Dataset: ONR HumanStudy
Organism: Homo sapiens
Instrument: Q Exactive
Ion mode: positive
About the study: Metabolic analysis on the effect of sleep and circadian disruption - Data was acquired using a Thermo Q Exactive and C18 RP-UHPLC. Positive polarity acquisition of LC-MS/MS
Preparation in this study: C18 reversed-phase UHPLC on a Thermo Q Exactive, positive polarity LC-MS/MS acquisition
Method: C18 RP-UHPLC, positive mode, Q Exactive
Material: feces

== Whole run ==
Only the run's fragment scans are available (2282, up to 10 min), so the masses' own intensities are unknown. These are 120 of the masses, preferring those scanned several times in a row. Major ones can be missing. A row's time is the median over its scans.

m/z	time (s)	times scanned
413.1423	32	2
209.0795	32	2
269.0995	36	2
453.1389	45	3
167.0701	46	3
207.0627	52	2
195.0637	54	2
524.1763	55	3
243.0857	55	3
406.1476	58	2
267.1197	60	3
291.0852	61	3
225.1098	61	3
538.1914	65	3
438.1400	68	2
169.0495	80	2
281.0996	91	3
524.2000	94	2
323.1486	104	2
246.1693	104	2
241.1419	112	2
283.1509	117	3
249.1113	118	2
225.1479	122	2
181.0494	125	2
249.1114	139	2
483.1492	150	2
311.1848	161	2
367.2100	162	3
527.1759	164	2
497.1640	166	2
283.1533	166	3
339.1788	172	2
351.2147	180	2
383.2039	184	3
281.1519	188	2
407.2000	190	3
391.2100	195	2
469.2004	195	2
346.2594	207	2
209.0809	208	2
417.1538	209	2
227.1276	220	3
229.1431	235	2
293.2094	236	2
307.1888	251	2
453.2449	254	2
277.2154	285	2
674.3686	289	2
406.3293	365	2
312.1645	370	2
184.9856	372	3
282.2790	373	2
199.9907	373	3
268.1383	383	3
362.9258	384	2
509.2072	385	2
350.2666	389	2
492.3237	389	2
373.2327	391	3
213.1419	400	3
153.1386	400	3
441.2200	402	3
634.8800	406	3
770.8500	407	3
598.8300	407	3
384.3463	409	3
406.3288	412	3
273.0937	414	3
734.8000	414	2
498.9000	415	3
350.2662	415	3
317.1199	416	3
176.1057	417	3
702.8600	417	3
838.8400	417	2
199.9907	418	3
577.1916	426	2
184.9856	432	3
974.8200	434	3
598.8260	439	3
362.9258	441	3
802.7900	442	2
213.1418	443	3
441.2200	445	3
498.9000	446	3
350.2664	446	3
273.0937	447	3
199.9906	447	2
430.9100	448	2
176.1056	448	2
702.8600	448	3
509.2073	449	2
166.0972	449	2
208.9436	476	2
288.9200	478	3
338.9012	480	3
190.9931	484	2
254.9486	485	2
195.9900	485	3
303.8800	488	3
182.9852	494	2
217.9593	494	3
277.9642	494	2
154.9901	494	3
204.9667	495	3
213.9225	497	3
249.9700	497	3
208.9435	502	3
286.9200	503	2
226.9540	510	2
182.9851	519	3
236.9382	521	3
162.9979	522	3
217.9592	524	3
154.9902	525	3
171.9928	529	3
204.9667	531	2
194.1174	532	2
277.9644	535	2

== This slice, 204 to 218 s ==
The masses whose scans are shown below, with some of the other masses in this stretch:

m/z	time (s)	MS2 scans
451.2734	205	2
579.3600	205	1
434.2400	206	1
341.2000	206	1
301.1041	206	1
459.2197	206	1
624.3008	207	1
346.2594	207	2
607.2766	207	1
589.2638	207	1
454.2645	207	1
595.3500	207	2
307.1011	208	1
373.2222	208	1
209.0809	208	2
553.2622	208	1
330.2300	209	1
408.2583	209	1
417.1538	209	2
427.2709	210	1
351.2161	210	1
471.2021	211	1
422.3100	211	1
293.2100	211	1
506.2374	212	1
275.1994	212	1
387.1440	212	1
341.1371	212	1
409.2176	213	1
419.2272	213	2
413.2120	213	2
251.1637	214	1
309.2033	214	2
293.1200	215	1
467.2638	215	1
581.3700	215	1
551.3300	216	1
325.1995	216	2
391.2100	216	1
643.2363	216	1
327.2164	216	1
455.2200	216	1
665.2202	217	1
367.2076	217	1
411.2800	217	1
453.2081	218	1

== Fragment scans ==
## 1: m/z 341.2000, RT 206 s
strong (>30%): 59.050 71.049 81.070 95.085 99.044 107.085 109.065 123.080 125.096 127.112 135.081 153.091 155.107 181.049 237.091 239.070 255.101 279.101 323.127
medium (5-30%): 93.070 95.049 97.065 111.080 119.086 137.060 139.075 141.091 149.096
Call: Low-mass fragments fit 119.086 C9H11+, 107.085 C8H11+, 95.085 C7H11+, 93.070 C7H9+, 81.070 C6H9+, 59.050 C3H7O+.

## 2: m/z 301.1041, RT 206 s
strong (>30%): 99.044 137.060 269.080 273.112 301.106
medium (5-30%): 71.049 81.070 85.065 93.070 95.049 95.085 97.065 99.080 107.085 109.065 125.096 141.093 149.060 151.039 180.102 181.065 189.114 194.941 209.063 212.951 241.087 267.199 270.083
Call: Ion formula probably C17H17O5+. A better scan would help confirm this. Estimated probability 0.69.
Assigned peaks: 301.106: C17H17O5+ (precursor) | 273.112: C16H17O4+ loss of CO | 269.080: C16H13O4+ loss of CH4O | 241.087: C15H13O3+ loss of C2H4O2 | 181.065: C13H9O+ | 151.039: C8H7O3+ | 149.060: C9H9O2+ | 137.060: C8H9O2+ | 109.065: C7H9O+ | 107.085: C8H11+ | 99.080: C6H11O+ | 99.044: C5H7O2+ | 97.065: C6H9O+ | 95.085: C7H11+ | 95.049: C6H7O+ | 93.070: C7H9+ | 85.065: C5H9O+ | 81.070: C6H9+ | 71.049: C4H7O+

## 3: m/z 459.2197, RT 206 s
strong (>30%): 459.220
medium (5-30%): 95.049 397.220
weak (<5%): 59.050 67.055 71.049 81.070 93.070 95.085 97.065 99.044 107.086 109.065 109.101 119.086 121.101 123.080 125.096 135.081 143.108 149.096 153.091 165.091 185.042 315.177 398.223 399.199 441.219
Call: Formula candidates: C26H35O5S+ 0.20; C17H35N2O12+ 0.13; C20H36NaO10+ 0.09. Mass differences fit C2H4O2 to 399.199. Low-mass fragments fit 121.101 C9H13+, 119.086 C9H11+, 109.101 C8H13+, 107.086 C8H11+, 95.085 C7H11+, 93.070 C7H9+, 81.070 C6H9+, 67.055 C5H7+, 59.050 C3H7O+.

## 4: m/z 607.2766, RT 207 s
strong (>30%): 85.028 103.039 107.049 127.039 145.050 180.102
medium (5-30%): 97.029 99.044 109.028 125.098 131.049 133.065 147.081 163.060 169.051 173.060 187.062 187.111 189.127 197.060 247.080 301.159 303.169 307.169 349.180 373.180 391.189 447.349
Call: C31H43O12+; most likely C31H42O12 as [M+H]+. No structure assigned. Estimated probability 0.88.
Structure candidates for C31H42O12 [M+H]+, most likely first: CC(O)(CC(=O)O)CC(=O)OCC1OC(OC(CCCCc2ccc(O)cc2)CCc2ccc(O)cc2)C(O)C(O)C1O (in silico) (13%) | not listed (87%)
Assigned peaks: 349.180: C23H25O3+ | 307.169: C21H23O2+ | 301.159: C22H21O+ | 247.080: C10H15O7+ | 197.060: C13H9O2+ | 189.127: C13H17O+ | 187.111: C13H15O+ | 173.060: C11H9O2+ | 163.060: C6H11O5+ | 147.081: C10H11O+ | 145.050: C6H9O4+ | 133.065: C9H9O+ | 131.049: C9H7O+ | 127.039: C6H7O3+ | 109.028: C6H5O2+ | 107.049: C7H7O+ | 103.039: C4H7O3+ | 99.044: C5H7O2+ | 97.029: C5H5O2+ | 85.028: C4H5O2+

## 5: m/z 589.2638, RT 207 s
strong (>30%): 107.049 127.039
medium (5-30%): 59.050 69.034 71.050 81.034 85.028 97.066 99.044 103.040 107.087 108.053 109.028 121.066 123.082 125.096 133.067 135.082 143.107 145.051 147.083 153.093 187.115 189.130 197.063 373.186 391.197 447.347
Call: Appears at about the same time as scan 4, and together they fit one molecule, C31H42O12, as [M+H]+ there and [M+H-H2O]+ here. So this ion is probably C31H41O11+.
Assigned peaks: 391.197: C18H31O9+ | 373.186: C18H29O8+ | 143.107: C8H15O2+ | 127.039: C6H7O3+ | 109.028: C6H5O2+ | 107.087: C8H11+ | 107.049: C7H7O+ | 103.040: C4H7O3+ | 99.044: C5H7O2+ | 97.066: C6H9O+ | 85.028: C4H5O2+ | 81.034: C5H5O+ | 71.050: C4H7O+ | 69.034: C4H5O+ | 59.050: C3H7O+

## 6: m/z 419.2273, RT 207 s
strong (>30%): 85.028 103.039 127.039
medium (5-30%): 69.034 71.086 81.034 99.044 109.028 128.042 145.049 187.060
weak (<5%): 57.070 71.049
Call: Ion formula probably C20H35O9+. Estimated probability 0.60.
Structure candidates for C20H36O10 [M+H-H2O]+, most likely first: CCCCCC(CC)OC1OC(COC(=O)CC(C)(O)CC(=O)O)C(O)C(O)C1O (24%) | not listed (76%)
Assigned peaks: 187.060: C8H11O5+ | 145.049: C6H9O4+ | 127.039: C6H7O3+ | 109.028: C6H5O2+ | 103.039: C4H7O3+ | 99.044: C5H7O2+ | 85.028: C4H5O2+ | 81.034: C5H5O+ | 71.086: C5H11+ | 71.049: C4H7O+ | 69.034: C4H5O+

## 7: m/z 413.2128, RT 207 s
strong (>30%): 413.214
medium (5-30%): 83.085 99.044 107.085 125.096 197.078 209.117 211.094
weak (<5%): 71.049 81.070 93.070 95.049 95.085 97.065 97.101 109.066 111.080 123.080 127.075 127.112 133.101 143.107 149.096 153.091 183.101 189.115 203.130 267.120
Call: C19H34NaO8+; most likely C19H34O8 as [M+Na]+. No structure assigned. A better scan would help confirm this. Estimated probability 0.77.
Assigned peaks: 413.214: C19H34NaO8+ (precursor) | 267.120: C12H20NaO5+ | 211.094: C9H16NaO4+ | 209.117: C12H17O3+ | 197.078: C8H14NaO4+ | 183.101: C10H15O3+ | 153.091: C9H13O2+ | 149.096: C10H13O+ | 143.107: C8H15O2+ | 133.101: C10H13+ | 127.112: C8H15O+ | 127.075: C7H11O2+ | 111.080: C7H11O+ | 109.066: C7H9O+ | 107.085: C8H11+ | 99.044: C5H7O2+ | 97.101: C7H13+ | 97.065: C6H9O+ | 95.085: C7H11+ | 95.049: C6H7O+ | 93.070: C7H9+ | 83.085: C6H11+ | 81.070: C6H9+ | 71.049: C4H7O+

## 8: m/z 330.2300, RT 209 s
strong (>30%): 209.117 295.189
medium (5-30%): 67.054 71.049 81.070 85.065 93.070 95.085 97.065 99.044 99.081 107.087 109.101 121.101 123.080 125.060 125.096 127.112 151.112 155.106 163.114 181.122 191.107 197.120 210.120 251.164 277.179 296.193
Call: C17H32NO5+; most likely C17H28O5 as [M+NH4]+. No structure assigned. Some main peaks are unassigned, so the spectrum may be mixed.

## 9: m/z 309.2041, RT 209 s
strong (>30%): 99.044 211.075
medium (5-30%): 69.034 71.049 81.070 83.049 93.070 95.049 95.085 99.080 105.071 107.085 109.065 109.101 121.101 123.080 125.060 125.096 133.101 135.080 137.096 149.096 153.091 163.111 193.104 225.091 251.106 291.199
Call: C18H29O4+; most likely C18H28O4 as [M+H]+. No structure assigned. Estimated probability 0.79.
Assigned peaks: 163.111: C11H15O+ | 153.091: C9H13O2+ | 149.096: C10H13O+ | 137.096: C9H13O+ | 135.080: C9H11O+ | 133.101: C10H13+ | 125.060: C7H9O2+ | 121.101: C9H13+ | 109.101: C8H13+ | 109.065: C7H9O+ | 107.085: C8H11+ | 105.071: C8H9+ | 99.080: C6H11O+ | 99.044: C5H7O2+ | 95.085: C7H11+ | 95.049: C6H7O+ | 93.070: C7H9+ | 83.049: C5H7O+ | 81.070: C6H9+ | 71.049: C4H7O+ | 69.034: C4H5O+

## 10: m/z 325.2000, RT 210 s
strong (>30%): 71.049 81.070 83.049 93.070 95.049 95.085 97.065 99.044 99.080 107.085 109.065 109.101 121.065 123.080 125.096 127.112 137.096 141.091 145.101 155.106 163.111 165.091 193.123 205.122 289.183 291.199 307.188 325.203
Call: C18H29O5+; most likely C18H28O5 as [M+H]+. No structure assigned. Estimated probability 0.84.
Structure candidates for C18H28O5 [M+H]+, most likely first: Hymeglusin, CC(=CC(=O)O)C=C(C)CC(C)CCCCC1OC(=O)C1CO (9%) | CC12CC3OCCCC3OC1CC1OC3CCCOC3CC1O2 (5%) | not listed (86%)
Assigned peaks: 325.203: C18H29O5+ (precursor) | 307.188: C18H27O4+ loss of H2O | 205.122: C13H17O2+ | 193.123: C12H17O2+ | 165.091: C10H13O2+ | 163.111: C11H15O+ | 155.106: C9H15O2+ | 145.101: C11H13+ | 141.091: C8H13O2+ | 137.096: C9H13O+ | 127.112: C8H15O+ | 121.065: C8H9O+ | 109.101: C8H13+ | 109.065: C7H9O+ | 107.085: C8H11+ | 99.080: C6H11O+ | 99.044: C5H7O2+ | 97.065: C6H9O+ | 95.085: C7H11+ | 95.049: C6H7O+ | 93.070: C7H9+ | 83.049: C5H7O+ | 81.070: C6H9+ | 71.049: C4H7O+

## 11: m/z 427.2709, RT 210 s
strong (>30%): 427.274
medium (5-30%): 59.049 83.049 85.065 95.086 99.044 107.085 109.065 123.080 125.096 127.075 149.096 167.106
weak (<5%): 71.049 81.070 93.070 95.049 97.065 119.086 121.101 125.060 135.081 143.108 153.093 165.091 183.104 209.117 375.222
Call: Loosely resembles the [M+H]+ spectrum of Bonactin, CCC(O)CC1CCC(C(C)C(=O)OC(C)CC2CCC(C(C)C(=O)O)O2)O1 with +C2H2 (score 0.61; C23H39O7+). Formula candidates: C23H39O7+ 0.10. Low-mass fragments fit 121.101 C9H13+, 119.086 C9H11+, 107.085 C8H11+, 95.086 C7H11+, 93.070 C7H9+, 81.070 C6H9+, 59.049 C3H7O+.

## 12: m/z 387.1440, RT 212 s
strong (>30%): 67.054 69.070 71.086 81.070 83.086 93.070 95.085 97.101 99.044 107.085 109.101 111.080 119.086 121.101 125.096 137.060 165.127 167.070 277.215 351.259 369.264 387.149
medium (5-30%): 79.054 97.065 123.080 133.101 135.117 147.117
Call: Ion formula probably C21H23O7+. A better scan would help confirm this. Estimated probability 0.75.
Assigned peaks: 167.070: C9H11O3+ | 165.127: C11H17O+ | 147.117: C11H15+ | 137.060: C8H9O2+ | 135.117: C10H15+ | 133.101: C10H13+ | 121.101: C9H13+ | 119.086: C9H11+ | 111.080: C7H11O+ | 109.101: C8H13+ | 107.085: C8H11+ | 99.044: C5H7O2+ | 97.101: C7H13+ | 97.065: C6H9O+ | 95.085: C7H11+ | 93.070: C7H9+ | 83.086: C6H11+ | 81.070: C6H9+ | 79.054: C6H7+ | 71.086: C5H11+ | 69.070: C5H9+ | 67.054: C5H7+

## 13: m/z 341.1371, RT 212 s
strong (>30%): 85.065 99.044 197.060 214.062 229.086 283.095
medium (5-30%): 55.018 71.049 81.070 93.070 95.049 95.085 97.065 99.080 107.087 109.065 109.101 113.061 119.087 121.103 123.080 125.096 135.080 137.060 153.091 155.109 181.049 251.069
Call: Formula candidates: C20H21O5+ 0.76; C12H25N2O7S+ 0.10. Assuming C20H21O5+: fragment formulas: 283.095 C17H15O4+, 251.069 C16H11O3+, 229.086 C14H13O3+, 197.060 C13H9O2+, 181.049 C9H9O4+, 153.091 C9H13O2+, 137.060 C8H9O2+, 135.080 C9H11O+, 113.061 C6H9O2+, 109.101 C8H13+, 109.065 C7H9O+, 107.087 C8H11+, 99.080 C6H11O+, 99.044 C5H7O2+, 97.065 C6H9O+, 95.085 C7H11+, 95.049 C6H7O+, 93.070 C7H9+, 85.065 C5H9O+, 81.070 C6H9+, 71.049 C4H7O+, 55.018 C3H3O+.

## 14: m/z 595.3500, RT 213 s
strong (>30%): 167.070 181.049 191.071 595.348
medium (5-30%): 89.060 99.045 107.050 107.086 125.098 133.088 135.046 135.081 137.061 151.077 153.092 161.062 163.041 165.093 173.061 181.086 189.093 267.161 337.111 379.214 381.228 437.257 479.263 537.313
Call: Low-mass fragments fit 135.081 C9H11O+, 107.086 C8H11+, 107.050 C7H7O+, 89.060 C4H9O2+. Possible markers: 89.060 (polyethylene glycol unit).

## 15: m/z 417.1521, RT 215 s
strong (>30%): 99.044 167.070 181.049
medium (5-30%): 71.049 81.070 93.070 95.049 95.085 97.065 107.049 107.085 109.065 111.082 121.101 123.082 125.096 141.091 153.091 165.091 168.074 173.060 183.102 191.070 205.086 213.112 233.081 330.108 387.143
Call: C22H25O8+; most likely C22H24O8 as [M+H]+. No structure assigned. Estimated probability 0.78.
Structure candidates, most likely first: COc1cc(C2OCC3C(c4cc(OC)c5c(c4)OCO5)OCC23)cc(OC)c1O as [M+H]+ (7%) | COc1cc(C2OCC3C(c4cc(OC)c(O)c(OC)c4)OCC23)cc(C=O)c1O as [M+H]+ (4%) | Ciwujiatone, COc1cc(C(=O)C2COC(c3cc(OC)c(O)c(OC)c3)C2CO)cc(OC)c1O as [M+H-H2O]+ (4%) | 1-Acetoxypinoresinol, COc1cc(C2OCC3(OC(C)=O)C(c4ccc(O)c(OC)c4)OCC23)ccc1O as [M+H]+ (4%) | not listed (81%)
Assigned peaks: 387.143: C21H23O7+ loss of CH2O | 233.081: C13H13O4+ | 213.112: C11H17O4+ | 205.086: C12H13O3+ | 191.070: C11H11O3+ | 183.102: C10H15O3+ | 181.049: C9H9O4+ | 173.060: C11H9O2+ | 167.070: C9H11O3+ | 165.091: C10H13O2+ | 153.091: C9H13O2+ | 141.091: C8H13O2+ | 121.101: C9H13+ | 111.082: C7H11O+ | 109.065: C7H9O+ | 107.085: C8H11+ | 107.049: C7H7O+ | 99.044: C5H7O2+ | 97.065: C6H9O+ | 95.085: C7H11+ | 95.049: C6H7O+ | 93.070: C7H9+ | 81.070: C6H9+ | 71.049: C4H7O+

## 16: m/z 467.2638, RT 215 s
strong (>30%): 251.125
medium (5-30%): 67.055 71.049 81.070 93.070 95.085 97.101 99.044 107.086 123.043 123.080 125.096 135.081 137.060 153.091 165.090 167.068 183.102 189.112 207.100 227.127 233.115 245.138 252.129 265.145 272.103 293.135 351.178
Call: Ion formula probably C23H40NaO8+. This spectrum alone may not be enough to confirm it. Estimated probability 0.56.
Assigned peaks: 351.178: C17H28NaO6+ | 293.135: C14H22NaO5+ | 265.145: C15H21O4+ | 251.125: C12H20NaO4+ | 233.115: C12H18NaO3+ | 227.127: C12H19O4+ | 189.112: C9H17O4+ | 183.102: C10H15O3+ | 167.068: C7H12NaO3+ | 165.090: C10H13O2+ | 153.091: C9H13O2+ | 137.060: C8H9O2+ | 135.081: C9H11O+ | 123.043: C7H7O2+ | 107.086: C8H11+ | 99.044: C5H7O2+ | 97.101: C7H13+ | 95.085: C7H11+ | 93.070: C7H9+ | 81.070: C6H9+ | 71.049: C4H7O+ | 67.055: C5H7+

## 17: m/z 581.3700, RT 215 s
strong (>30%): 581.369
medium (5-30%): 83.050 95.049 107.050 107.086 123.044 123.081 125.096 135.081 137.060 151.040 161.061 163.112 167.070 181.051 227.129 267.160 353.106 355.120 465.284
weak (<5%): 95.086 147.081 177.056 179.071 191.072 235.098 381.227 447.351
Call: Low-mass fragments fit 163.112 C11H15O+, 135.081 C9H11O+, 107.086 C8H11+, 95.086 C7H11+.

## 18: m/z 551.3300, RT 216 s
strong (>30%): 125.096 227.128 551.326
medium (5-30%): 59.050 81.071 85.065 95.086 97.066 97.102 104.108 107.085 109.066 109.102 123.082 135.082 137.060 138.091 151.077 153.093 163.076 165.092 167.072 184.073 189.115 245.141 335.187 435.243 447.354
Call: Low-mass fragments fit 151.077 C9H11O2+, 109.102 C8H13+, 109.066 C7H9O+, 107.085 C8H11+, 104.108 C5H14NO+, 97.102 C7H13+, 97.066 C6H9O+, 95.086 C7H11+, 85.065 C5H9O+, 81.071 C6H9+, 59.050 C3H7O+. Possible markers: 104.108 (choline).

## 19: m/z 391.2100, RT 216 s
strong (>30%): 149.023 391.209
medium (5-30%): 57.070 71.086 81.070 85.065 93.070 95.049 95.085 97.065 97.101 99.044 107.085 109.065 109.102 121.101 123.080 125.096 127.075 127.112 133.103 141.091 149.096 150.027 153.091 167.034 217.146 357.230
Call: Ion formula probably C20H32NaO6+. Estimated probability 0.67.
Assigned peaks: 391.209: C20H32NaO6+ (precursor) | 167.034: C8H7O4+ | 153.091: C9H13O2+ | 149.096: C10H13O+ | 149.023: C8H5O3+ | 141.091: C8H13O2+ | 127.112: C8H15O+ | 127.075: C7H11O2+ | 121.101: C9H13+ | 109.102: C8H13+ | 109.065: C7H9O+ | 107.085: C8H11+ | 99.044: C5H7O2+ | 97.101: C7H13+ | 97.065: C6H9O+ | 95.085: C7H11+ | 95.049: C6H7O+ | 93.070: C7H9+ | 85.065: C5H9O+ | 81.070: C6H9+ | 71.086: C5H11+ | 57.070: C4H9+

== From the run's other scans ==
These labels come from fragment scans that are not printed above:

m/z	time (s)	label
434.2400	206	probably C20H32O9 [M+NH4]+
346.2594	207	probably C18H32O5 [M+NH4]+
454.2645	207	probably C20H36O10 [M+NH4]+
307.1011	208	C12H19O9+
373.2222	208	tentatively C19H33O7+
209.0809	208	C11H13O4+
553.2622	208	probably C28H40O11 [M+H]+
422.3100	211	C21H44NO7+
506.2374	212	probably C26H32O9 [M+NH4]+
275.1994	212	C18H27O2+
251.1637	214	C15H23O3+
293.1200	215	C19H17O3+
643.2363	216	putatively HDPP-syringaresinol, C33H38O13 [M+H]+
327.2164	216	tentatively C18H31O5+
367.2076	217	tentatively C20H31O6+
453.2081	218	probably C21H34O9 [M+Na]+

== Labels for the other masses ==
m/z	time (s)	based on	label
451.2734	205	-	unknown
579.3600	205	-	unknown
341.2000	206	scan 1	unknown
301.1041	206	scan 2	tentatively C17H17O5+
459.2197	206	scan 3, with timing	probably [M+Na]+ of the molecule that gives 454.2645 (C20H36O10)
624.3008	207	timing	probably [M+NH4]+ of the molecule that gives 607.2766 (C31H42O12)
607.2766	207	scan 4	probably C31H42O12 [M+H]+
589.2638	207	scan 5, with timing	probably [M+H-H2O]+ of the molecule that gives 607.2766 (C31H42O12)
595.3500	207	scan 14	unknown
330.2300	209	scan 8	probably C17H28O5 [M+NH4]+ (the spectrum may be mixed)
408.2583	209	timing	probably [M+NH4]+ of the molecule that gives 413.2120 (C19H34O8)
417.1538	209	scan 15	probably C22H24O8 [M+H]+
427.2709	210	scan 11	unknown
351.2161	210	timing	probably [M+Na]+ of the molecule that gives 346.2594 (C18H32O5)
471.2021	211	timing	probably [M+H-H2O]+ of the molecule that gives 506.2374 (C26H32O9)
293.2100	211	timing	probably [M+H-2H2O]+ of the molecule that gives 346.2594 (C18H32O5)
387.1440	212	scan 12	tentatively C21H23O7+
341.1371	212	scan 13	unknown
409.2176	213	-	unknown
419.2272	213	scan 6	tentatively C20H35O9+
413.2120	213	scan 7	probably C19H34O8 [M+Na]+
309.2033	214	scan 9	probably C18H28O4 [M+H]+
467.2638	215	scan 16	tentatively C23H40NaO8+
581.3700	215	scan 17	unknown
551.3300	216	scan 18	unknown
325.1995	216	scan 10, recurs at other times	probably C18H28O5 [M+H]+ (perhaps background, or a peak's tail)
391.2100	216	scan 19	tentatively C20H32NaO6+
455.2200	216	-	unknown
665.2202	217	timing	probably [M+Na]+ of the molecule that gives 643.2363 (putatively HDPP-syringaresinol)
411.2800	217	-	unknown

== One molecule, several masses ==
- At 207 s, 3 masses probably come from one molecule, C18H32O5: 346.2594 [M+NH4]+, 351.2161 [M+Na]+ and 293.2100 [M+H-2H2O]+.
- At 207 s, 3 masses probably come from one molecule, C31H42O12: 607.2766 [M+H]+, 624.3008 [M+NH4]+ and 589.2638 [M+H-H2O]+.
- At 207 s, 2 masses probably come from one molecule, C20H36O10: 454.2645 [M+NH4]+ and 459.2197 [M+Na]+.
- At 212 s, 2 masses probably come from one molecule, C26H32O9: 506.2374 [M+NH4]+ and 471.2021 [M+H-H2O]+.
- At 213 s, 2 masses probably come from one molecule, C19H34O8: 413.2120 [M+Na]+ and 408.2583 [M+NH4]+.
- At 216 s, 2 masses probably come from one molecule, putatively HDPP-syringaresinol (C33H38O13): 643.2363 [M+H]+ and 665.2202 [M+Na]+.